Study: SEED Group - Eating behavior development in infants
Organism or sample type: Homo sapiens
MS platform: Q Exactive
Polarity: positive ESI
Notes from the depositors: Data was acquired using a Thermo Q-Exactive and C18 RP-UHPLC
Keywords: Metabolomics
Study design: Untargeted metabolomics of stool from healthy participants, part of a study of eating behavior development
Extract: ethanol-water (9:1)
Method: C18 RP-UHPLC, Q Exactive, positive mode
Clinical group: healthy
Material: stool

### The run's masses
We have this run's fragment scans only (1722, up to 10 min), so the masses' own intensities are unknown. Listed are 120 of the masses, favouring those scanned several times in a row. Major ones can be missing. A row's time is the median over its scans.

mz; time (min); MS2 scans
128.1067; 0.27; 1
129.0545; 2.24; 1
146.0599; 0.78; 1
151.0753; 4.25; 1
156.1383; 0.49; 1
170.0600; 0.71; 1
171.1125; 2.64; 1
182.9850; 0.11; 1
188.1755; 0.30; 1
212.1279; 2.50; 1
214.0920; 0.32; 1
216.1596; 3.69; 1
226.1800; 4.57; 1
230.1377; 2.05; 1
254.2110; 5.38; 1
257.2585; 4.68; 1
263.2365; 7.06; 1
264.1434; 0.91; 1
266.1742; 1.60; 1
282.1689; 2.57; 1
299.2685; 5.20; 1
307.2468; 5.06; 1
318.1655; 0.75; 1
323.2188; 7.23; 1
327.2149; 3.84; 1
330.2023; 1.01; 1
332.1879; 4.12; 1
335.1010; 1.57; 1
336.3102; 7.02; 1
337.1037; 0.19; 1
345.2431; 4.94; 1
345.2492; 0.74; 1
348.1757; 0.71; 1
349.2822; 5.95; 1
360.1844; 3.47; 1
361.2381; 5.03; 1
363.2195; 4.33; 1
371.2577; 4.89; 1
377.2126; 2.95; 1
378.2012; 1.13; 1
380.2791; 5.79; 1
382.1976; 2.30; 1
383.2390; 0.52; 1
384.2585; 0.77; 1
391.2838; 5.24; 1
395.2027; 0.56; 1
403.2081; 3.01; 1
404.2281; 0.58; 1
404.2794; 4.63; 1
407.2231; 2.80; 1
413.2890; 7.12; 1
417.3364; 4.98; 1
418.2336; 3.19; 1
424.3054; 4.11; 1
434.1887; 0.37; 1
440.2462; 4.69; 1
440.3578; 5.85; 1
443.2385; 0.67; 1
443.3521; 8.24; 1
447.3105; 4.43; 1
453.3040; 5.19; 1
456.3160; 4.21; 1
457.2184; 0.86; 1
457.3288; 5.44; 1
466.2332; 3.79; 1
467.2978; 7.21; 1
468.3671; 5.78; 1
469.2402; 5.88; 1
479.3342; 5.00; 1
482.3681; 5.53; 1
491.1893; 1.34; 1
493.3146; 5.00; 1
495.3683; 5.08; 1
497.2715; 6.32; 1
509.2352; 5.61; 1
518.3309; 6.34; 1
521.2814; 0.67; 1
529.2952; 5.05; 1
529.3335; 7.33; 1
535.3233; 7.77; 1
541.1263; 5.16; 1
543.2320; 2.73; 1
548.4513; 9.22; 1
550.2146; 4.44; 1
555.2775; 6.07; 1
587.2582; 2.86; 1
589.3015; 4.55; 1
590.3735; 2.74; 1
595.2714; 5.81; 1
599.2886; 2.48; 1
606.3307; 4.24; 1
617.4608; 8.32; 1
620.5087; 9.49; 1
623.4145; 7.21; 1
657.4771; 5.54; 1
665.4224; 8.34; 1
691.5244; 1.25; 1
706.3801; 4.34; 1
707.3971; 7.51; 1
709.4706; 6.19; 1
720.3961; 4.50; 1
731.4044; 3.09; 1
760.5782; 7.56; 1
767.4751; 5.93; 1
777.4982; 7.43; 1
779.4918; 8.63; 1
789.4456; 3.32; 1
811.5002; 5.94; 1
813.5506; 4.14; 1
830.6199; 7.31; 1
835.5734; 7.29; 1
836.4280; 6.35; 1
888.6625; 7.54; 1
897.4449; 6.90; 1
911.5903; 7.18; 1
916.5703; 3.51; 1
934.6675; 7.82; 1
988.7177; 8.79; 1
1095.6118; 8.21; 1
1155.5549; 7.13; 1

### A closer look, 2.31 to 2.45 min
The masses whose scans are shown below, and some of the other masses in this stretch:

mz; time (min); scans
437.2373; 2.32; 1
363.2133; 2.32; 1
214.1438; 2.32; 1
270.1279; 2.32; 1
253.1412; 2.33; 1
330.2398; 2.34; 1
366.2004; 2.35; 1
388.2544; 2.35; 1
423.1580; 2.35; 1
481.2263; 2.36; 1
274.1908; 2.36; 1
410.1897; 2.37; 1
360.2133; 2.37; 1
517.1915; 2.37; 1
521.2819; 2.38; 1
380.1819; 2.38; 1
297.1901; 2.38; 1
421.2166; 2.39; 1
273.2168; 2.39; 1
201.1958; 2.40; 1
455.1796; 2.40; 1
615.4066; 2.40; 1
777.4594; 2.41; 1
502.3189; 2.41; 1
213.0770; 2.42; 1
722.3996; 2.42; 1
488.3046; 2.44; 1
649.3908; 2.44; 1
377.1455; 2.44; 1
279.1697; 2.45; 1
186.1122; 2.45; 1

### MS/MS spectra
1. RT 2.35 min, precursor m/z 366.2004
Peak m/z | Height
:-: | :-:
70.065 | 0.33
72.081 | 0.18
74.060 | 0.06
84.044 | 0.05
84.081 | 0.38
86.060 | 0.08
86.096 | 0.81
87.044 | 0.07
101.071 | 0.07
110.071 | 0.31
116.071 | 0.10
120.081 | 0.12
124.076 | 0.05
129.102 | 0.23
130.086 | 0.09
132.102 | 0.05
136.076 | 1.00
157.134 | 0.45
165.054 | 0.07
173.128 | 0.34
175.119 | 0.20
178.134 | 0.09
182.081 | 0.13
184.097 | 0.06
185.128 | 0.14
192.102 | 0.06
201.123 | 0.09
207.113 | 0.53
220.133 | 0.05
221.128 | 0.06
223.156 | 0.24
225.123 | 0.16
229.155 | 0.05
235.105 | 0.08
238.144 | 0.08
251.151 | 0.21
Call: Tentatively Ala-Tyr-Ile, CCC(C)C(NC(=O)C(Cc1ccc(O)cc1)NC(=O)C(C)N)C(=O)O or a related isomer (C18H27N3O5, [M+H]+).
Annotated peaks: m/z 70.065 C4H8N+; m/z 72.081 C4H10N+; m/z 74.060 C3H8NO+; m/z 84.044 C4H6NO+; m/z 84.081 C5H10N+; m/z 86.060 C4H8NO+; m/z 86.096 C5H12N+; m/z 87.044 C4H7O2+; m/z 101.071 C4H9N2O+; m/z 110.071 C5H8N3+; m/z 116.071 C5H10NO2+; m/z 120.081 C8H10N+; m/z 124.076 C7H10NO+; m/z 129.102 C6H13N2O+; m/z 130.086 C6H12NO2+; m/z 132.102 C6H14NO2+; m/z 136.076 C8H10NO+; m/z 157.134 C8H17N2O+; m/z 165.054 C9H9O3+; m/z 173.128 C8H17N2O2+; m/z 178.134 C10H16N3+; m/z 182.081 C9H12NO3+; m/z 184.097 C9H14NO3+; m/z 185.128 C9H17N2O2+; m/z 192.102 C11H14NO2+; m/z 201.123 C9H17N2O3+; m/z 207.113 C11H15N2O2+; m/z 220.133 C13H18NO2+; m/z 221.128 C12H17N2O2+; m/z 223.156 C13H21NO2+•; m/z 225.123 C11H17N2O3+; m/z 229.155 C11H21N2O3+; m/z 238.144 C13H20NO3+; m/z 251.151 C14H21NO3+•

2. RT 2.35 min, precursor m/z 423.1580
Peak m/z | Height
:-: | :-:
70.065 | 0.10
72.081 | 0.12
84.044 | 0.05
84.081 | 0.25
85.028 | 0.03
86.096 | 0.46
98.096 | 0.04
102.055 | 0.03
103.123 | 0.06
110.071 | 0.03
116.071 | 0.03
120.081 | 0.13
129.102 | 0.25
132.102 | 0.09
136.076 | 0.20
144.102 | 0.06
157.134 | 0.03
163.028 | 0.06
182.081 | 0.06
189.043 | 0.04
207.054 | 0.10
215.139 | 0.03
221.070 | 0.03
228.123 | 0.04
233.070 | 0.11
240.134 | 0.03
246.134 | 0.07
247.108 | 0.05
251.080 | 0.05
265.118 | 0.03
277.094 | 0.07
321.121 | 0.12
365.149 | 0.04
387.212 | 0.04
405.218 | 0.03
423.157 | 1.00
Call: By mass alone: 157.134 C8H17N2O+, 144.102 C7H14NO2+, 136.076 C8H10NO+, 132.102 C6H14NO2+, 129.102 C6H13N2O+, 120.081 C8H10N+, 116.071 C5H10NO2+, 110.071 C5H8N3+, 103.123 C5H15N2+, 102.055 C4H8NO2+, 98.096 C6H12N+, 86.096 C5H12N+, 85.028 C4H5O2+, 84.081 C5H10N+, 84.044 C4H6NO+, 72.081 C4H10N+, 70.065 C4H8N+.

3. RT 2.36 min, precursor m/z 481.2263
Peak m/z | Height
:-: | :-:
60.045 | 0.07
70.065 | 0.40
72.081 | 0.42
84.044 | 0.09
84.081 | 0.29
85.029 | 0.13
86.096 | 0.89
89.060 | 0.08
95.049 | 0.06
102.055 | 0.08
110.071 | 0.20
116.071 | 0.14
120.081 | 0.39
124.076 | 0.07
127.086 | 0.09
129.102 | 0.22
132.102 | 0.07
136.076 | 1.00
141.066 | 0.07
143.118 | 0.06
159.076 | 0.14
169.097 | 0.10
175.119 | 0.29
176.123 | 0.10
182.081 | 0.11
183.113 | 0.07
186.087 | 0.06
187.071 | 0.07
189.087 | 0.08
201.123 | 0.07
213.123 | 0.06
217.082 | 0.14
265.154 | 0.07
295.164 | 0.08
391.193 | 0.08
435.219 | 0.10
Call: Ion formula probably C20H34N4NaO8+. This ion alone may not settle the call.
Annotated peaks: m/z 60.045 C2H6NO+; m/z 70.065 C4H8N+; m/z 72.081 C4H10N+; m/z 84.044 C4H6NO+; m/z 84.081 C5H10N+; m/z 85.029 C4H5O2+; m/z 86.096 C5H12N+; m/z 89.060 C4H9O2+; m/z 95.049 C6H7O+; m/z 102.055 C4H8NO2+; m/z 110.071 C5H8N3+; m/z 116.071 C5H10NO2+; m/z 120.081 C8H10N+; m/z 124.076 C7H10NO+; m/z 127.086 C6H11N2O+; m/z 129.102 C6H13N2O+; m/z 132.102 C6H14NO2+; m/z 136.076 C8H10NO+; m/z 141.066 C6H9N2O2+; m/z 143.118 C7H15N2O+; m/z 159.076 C6H11N2O3+; m/z 169.097 C8H13N2O2+; m/z 175.119 C6H15N4O2+; m/z 182.081 C9H12NO3+; m/z 183.113 C9H15N2O2+; m/z 186.087 C7H12N3O3+; m/z 187.071 C7H11N2O4+; m/z 189.087 C7H13N2O4+; m/z 201.123 C9H17N2O3+; m/z 213.123 C10H17N2O3+; m/z 217.082 C8H13N2O5+; m/z 265.154 C14H21N2O3+; m/z 295.164 C15H23N2O4+; m/z 435.219 C19H32N4NaO6+

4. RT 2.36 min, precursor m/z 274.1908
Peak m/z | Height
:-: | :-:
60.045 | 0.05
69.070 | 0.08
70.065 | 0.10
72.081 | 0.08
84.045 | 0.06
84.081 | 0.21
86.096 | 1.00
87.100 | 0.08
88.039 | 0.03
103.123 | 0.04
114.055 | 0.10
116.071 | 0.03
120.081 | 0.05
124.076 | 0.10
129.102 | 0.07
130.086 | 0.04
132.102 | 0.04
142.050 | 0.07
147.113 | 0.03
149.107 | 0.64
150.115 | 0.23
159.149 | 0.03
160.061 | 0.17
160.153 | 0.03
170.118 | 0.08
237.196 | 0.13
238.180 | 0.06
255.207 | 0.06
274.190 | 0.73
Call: Ranked ion formulas (unconfirmed): C16H24N3O+, score 0.28. By mass alone: 149.107 C9H13N2+, 129.102 C6H13N2O+, 124.076 C7H10NO+, 120.081 C8H10N+, 86.096 C5H12N+, 84.081 C5H10N+, 84.045 C4H6NO+, 72.081 C4H10N+, 70.065 C4H8N+, 69.070 C5H9+.

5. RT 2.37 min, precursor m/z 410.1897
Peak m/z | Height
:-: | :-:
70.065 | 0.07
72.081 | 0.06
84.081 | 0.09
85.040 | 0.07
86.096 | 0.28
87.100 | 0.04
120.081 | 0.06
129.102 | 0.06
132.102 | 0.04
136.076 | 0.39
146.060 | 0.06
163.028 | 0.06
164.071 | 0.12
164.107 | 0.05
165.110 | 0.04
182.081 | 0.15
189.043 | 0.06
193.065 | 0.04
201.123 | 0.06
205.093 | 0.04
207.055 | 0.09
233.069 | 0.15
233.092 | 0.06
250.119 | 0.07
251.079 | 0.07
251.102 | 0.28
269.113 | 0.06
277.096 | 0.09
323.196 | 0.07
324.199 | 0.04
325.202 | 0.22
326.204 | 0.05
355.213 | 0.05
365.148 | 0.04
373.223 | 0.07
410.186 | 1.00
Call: By mass alone: 164.107 C10H14NO+, 136.076 C8H10NO+, 132.102 C6H14NO2+, 120.081 C8H10N+, 86.096 C5H12N+, 85.040 C3H5N2O+, 84.081 C5H10N+, 72.081 C4H10N+, 70.065 C4H8N+.

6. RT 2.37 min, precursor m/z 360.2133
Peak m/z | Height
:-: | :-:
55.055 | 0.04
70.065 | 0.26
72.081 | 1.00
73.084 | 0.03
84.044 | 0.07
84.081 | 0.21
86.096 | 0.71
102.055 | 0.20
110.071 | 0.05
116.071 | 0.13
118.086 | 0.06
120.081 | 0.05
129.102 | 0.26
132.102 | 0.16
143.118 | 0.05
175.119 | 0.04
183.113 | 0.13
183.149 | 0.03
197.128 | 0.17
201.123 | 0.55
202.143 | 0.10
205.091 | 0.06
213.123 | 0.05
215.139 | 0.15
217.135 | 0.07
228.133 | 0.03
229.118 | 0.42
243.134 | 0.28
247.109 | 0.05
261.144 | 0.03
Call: Ion formula probably C16H30N3O6+. This scan alone may not settle the call.
Annotated peaks: m/z 70.065 C4H8N+; m/z 72.081 C4H10N+; m/z 84.044 C4H6NO+; m/z 84.081 C5H10N+; m/z 86.096 C5H12N+; m/z 102.055 C4H8NO2+; m/z 110.071 C5H8N3+; m/z 116.071 C5H10NO2+; m/z 118.086 C5H12NO2+; m/z 120.081 C8H10N+; m/z 129.102 C6H13N2O+; m/z 132.102 C6H14NO2+; m/z 143.118 C7H15N2O+; m/z 183.113 C9H15N2O2+; m/z 197.128 C10H17N2O2+; m/z 201.123 C9H17N2O3+; m/z 202.143 C10H20NO3+; m/z 213.123 C10H17N2O3+; m/z 215.139 C10H19N2O3+; m/z 229.118 C10H17N2O4+; m/z 243.134 C11H19N2O4+
Ranked candidates for C16H29N3O6 [M+H]+: 22% Glu-Ile-Val, CCC(C)C(NC(=O)C(N)CCC(=O)O)C(=O)NC(C(=O)O)C(C)C; 5% Glu-Leu-Val, CC(C)CC(NC(=O)C(N)CCC(=O)O)C(=O)NC(C(=O)O)C(C)C; 73% something else

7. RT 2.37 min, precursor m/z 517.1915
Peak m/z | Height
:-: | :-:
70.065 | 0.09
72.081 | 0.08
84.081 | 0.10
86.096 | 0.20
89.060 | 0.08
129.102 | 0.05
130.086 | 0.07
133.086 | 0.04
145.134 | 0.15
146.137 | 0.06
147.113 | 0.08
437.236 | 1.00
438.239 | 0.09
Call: Mass differences fit SO3 to 437.236. By mass alone: 147.113 C6H15N2O2+, 145.134 C7H17N2O+, 130.086 C6H12NO2+, 89.060 C4H9O2+, 86.096 C5H12N+, 84.081 C5H10N+, 72.081 C4H10N+, 70.065 C4H8N+.

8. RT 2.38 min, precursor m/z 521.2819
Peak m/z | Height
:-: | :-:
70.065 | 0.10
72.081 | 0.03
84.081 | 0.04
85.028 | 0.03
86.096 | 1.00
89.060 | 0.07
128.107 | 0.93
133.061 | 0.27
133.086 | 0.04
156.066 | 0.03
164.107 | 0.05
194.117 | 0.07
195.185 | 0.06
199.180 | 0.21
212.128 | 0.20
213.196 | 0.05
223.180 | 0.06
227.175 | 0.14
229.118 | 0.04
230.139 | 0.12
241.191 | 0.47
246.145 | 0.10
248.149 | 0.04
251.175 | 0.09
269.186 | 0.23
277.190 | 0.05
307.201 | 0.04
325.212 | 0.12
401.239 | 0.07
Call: Ion C22H41N4O10+, likely [M+H]+ of C22H40N4O10; structure open.
Annotated peaks: m/z 70.065 C4H8N+; m/z 86.096 C5H12N+; m/z 89.060 C4H9O2+; m/z 128.107 C7H14NO+; m/z 133.061 C4H9N2O3+; m/z 164.107 C10H14NO+; m/z 194.117 C11H16NO2+; m/z 195.185 C12H23N2+; m/z 199.180 C11H23N2O+; m/z 212.128 C11H18NO3+; m/z 213.196 C12H25N2O+; m/z 223.180 C13H23N2O+; m/z 227.175 C12H23N2O2+; m/z 230.139 C11H20NO4+; m/z 241.191 C13H25N2O2+; m/z 246.145 C10H20N3O4+; m/z 251.175 C14H23N2O2+; m/z 269.186 C14H25N2O3+; m/z 277.190 C16H25N2O2+; m/z 307.201 C17H27N2O3+; m/z 325.212 C17H29N2O4+

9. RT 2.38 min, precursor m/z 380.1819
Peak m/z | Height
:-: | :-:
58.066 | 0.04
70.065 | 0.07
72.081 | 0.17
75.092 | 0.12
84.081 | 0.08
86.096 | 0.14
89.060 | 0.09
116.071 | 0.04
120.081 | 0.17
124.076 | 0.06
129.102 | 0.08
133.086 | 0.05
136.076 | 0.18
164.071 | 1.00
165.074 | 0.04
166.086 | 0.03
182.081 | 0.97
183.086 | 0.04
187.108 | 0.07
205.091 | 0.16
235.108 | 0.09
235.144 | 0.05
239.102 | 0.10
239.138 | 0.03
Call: Ion formula probably C18H26N3O6+. This scan alone may not settle the call.
Annotated peaks: m/z 58.066 C3H8N+; m/z 70.065 C4H8N+; m/z 72.081 C4H10N+; m/z 75.092 C3H11N2+; m/z 84.081 C5H10N+; m/z 86.096 C5H12N+; m/z 89.060 C4H9O2+; m/z 120.081 C8H10N+; m/z 124.076 C7H10NO+; m/z 129.102 C6H13N2O+; m/z 136.076 C8H10NO+; m/z 164.071 C9H10NO2+; m/z 182.081 C9H12NO3+; m/z 187.108 C8H15N2O3+; m/z 235.108 C12H15N2O3+; m/z 235.144 C13H19N2O2+; m/z 239.102 C11H15N2O4+

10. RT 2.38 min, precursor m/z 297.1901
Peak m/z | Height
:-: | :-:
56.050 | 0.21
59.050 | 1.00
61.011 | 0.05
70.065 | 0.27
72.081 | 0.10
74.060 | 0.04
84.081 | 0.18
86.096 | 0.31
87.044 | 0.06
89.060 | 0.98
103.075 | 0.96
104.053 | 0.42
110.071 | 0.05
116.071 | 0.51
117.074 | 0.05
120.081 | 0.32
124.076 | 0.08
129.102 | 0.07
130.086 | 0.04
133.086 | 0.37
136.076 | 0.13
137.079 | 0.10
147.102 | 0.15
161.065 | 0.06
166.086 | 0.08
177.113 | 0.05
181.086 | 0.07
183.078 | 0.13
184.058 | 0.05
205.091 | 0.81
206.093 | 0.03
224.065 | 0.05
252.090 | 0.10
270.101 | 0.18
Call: By mass alone: 147.102 C7H15O3+, 120.081 C8H10N+, 116.071 C5H10NO2+, 103.075 C5H11O2+, 89.060 C4H9O2+, 87.044 C4H7O2+, 86.096 C5H12N+, 84.081 C5H10N+, 72.081 C4H10N+, 70.065 C4H8N+, 59.050 C3H7O+, 56.050 C3H6N+.

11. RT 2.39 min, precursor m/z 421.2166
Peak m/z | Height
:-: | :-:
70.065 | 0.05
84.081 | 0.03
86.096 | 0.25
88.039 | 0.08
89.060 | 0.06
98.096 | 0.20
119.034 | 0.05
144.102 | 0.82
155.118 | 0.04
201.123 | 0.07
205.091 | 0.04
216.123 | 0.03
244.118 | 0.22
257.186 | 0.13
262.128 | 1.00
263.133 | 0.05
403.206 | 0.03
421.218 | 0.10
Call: Ranked ion formulas (unconfirmed): C18H33N2O9+, score 0.81. The first would be C18H32N2O9 as [M+H]+. Under C18H33N2O9+: fragments: 262.128 C11H20NO6+, 257.186 C13H25N2O3+, 244.118 C11H18NO5+, 201.123 C9H17N2O3+, 155.118 C8H15N2O+, 144.102 C7H14NO2+, 119.034 C4H7O4+, 98.096 C6H12N+, 89.060 C4H9O2+, 88.039 C3H6NO2+, 86.096 C5H12N+, 70.065 C4H8N+.

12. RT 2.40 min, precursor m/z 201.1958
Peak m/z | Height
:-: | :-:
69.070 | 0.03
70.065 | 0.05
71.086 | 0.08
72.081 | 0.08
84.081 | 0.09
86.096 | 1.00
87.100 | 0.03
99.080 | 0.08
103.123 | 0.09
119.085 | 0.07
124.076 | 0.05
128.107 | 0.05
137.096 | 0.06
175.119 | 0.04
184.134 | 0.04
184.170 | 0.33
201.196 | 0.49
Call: C11H24N2O, [M+H]+: CCCCCC(=O)NCCCCCN or an isomer (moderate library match).
Annotated peaks: m/z 69.070 C5H9+; m/z 70.065 C4H8N+; m/z 71.086 C5H11+; m/z 72.081 C4H10N+; m/z 84.081 C5H10N+; m/z 86.096 C5H12N+; m/z 99.080 C6H11O+; m/z 103.123 C5H15N2+; m/z 128.107 C7H14NO+; m/z 184.170 C11H22NO+; m/z 201.196 C11H25N2O+ (precursor)

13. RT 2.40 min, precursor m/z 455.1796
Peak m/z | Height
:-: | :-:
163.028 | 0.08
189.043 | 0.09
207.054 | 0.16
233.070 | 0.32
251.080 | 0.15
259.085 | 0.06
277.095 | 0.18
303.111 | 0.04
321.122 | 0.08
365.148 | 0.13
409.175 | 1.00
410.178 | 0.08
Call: Likely metal adduct ion.

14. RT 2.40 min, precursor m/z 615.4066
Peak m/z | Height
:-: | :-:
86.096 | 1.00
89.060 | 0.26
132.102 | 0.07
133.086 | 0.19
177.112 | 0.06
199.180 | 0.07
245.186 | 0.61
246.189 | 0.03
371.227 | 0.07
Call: By mass alone: 132.102 C6H14NO2+, 89.060 C4H9O2+, 86.096 C5H12N+.

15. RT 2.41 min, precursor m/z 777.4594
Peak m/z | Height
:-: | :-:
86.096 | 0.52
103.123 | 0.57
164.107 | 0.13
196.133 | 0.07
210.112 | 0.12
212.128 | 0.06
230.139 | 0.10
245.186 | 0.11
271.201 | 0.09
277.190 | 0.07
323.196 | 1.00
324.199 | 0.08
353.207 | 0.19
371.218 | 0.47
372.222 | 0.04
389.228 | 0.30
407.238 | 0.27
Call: By mass alone: 164.107 C10H14NO+, 103.123 C5H15N2+, 86.096 C5H12N+.

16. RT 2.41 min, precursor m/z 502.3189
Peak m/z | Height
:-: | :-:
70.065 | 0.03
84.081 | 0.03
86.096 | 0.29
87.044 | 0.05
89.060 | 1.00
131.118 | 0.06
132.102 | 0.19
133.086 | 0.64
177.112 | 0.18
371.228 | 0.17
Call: By mass alone: 132.102 C6H14NO2+, 131.118 C6H15N2O+, 89.060 C4H9O2+, 86.096 C5H12N+.

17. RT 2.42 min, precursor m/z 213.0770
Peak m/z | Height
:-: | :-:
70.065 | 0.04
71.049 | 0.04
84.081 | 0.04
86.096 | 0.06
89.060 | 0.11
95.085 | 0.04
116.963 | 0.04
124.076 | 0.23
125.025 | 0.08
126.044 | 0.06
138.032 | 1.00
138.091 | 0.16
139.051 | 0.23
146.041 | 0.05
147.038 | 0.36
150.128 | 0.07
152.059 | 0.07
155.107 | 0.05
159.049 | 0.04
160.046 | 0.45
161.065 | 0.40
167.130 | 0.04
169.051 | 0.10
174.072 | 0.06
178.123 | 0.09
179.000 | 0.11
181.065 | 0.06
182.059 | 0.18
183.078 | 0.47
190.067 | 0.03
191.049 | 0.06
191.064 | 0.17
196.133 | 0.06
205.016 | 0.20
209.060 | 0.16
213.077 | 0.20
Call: By mass alone: 169.051 C9H5N4+, 138.091 C8H12NO+, 124.076 C7H10NO+, 89.060 C4H9O2+, 86.096 C5H12N+.

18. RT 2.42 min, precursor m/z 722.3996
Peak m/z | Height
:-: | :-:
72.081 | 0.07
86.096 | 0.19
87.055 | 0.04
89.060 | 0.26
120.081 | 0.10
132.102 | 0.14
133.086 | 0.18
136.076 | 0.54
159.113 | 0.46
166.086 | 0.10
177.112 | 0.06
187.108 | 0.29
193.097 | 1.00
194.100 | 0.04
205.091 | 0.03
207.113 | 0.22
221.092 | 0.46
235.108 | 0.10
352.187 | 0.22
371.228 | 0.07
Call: Ranked ion formulas (unconfirmed): C40H56N3O9+, score 0.08. By mass alone: 159.113 C7H15N2O2+, 136.076 C8H10NO+, 132.102 C6H14NO2+, 120.081 C8H10N+, 89.060 C4H9O2+, 86.096 C5H12N+, 72.081 C4H10N+.

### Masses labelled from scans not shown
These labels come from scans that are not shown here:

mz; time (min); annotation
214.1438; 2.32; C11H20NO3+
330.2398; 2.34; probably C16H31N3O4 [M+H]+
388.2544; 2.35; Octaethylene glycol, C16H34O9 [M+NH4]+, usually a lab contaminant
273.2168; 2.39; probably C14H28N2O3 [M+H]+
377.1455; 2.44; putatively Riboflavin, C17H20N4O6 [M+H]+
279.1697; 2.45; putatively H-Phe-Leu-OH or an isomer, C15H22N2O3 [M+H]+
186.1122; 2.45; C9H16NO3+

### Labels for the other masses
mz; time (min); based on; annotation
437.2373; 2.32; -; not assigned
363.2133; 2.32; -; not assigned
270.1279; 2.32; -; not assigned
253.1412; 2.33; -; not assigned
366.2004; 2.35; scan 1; tentatively Ala-Tyr-Ile or an isomer, C18H27N3O5 [M+H]+
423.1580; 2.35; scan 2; not assigned
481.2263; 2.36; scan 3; tentatively C20H34N4NaO8+
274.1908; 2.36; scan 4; not assigned
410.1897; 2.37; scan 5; not assigned
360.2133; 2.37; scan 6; tentatively C16H30N3O6+
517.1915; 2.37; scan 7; not assigned
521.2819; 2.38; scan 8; probably C22H40N4O10 [M+H]+
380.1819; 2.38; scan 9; tentatively C18H26N3O6+
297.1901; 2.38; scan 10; not assigned
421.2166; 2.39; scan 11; not assigned
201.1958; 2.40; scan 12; tentatively CCCCCC(=O)NCCCCCN or an isomer, C11H24N2O [M+H]+
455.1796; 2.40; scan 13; probably a metal adduct ion
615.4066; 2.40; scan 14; not assigned
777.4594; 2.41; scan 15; not assigned
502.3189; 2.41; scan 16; not assigned
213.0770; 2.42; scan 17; not assigned
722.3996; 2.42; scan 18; not assigned
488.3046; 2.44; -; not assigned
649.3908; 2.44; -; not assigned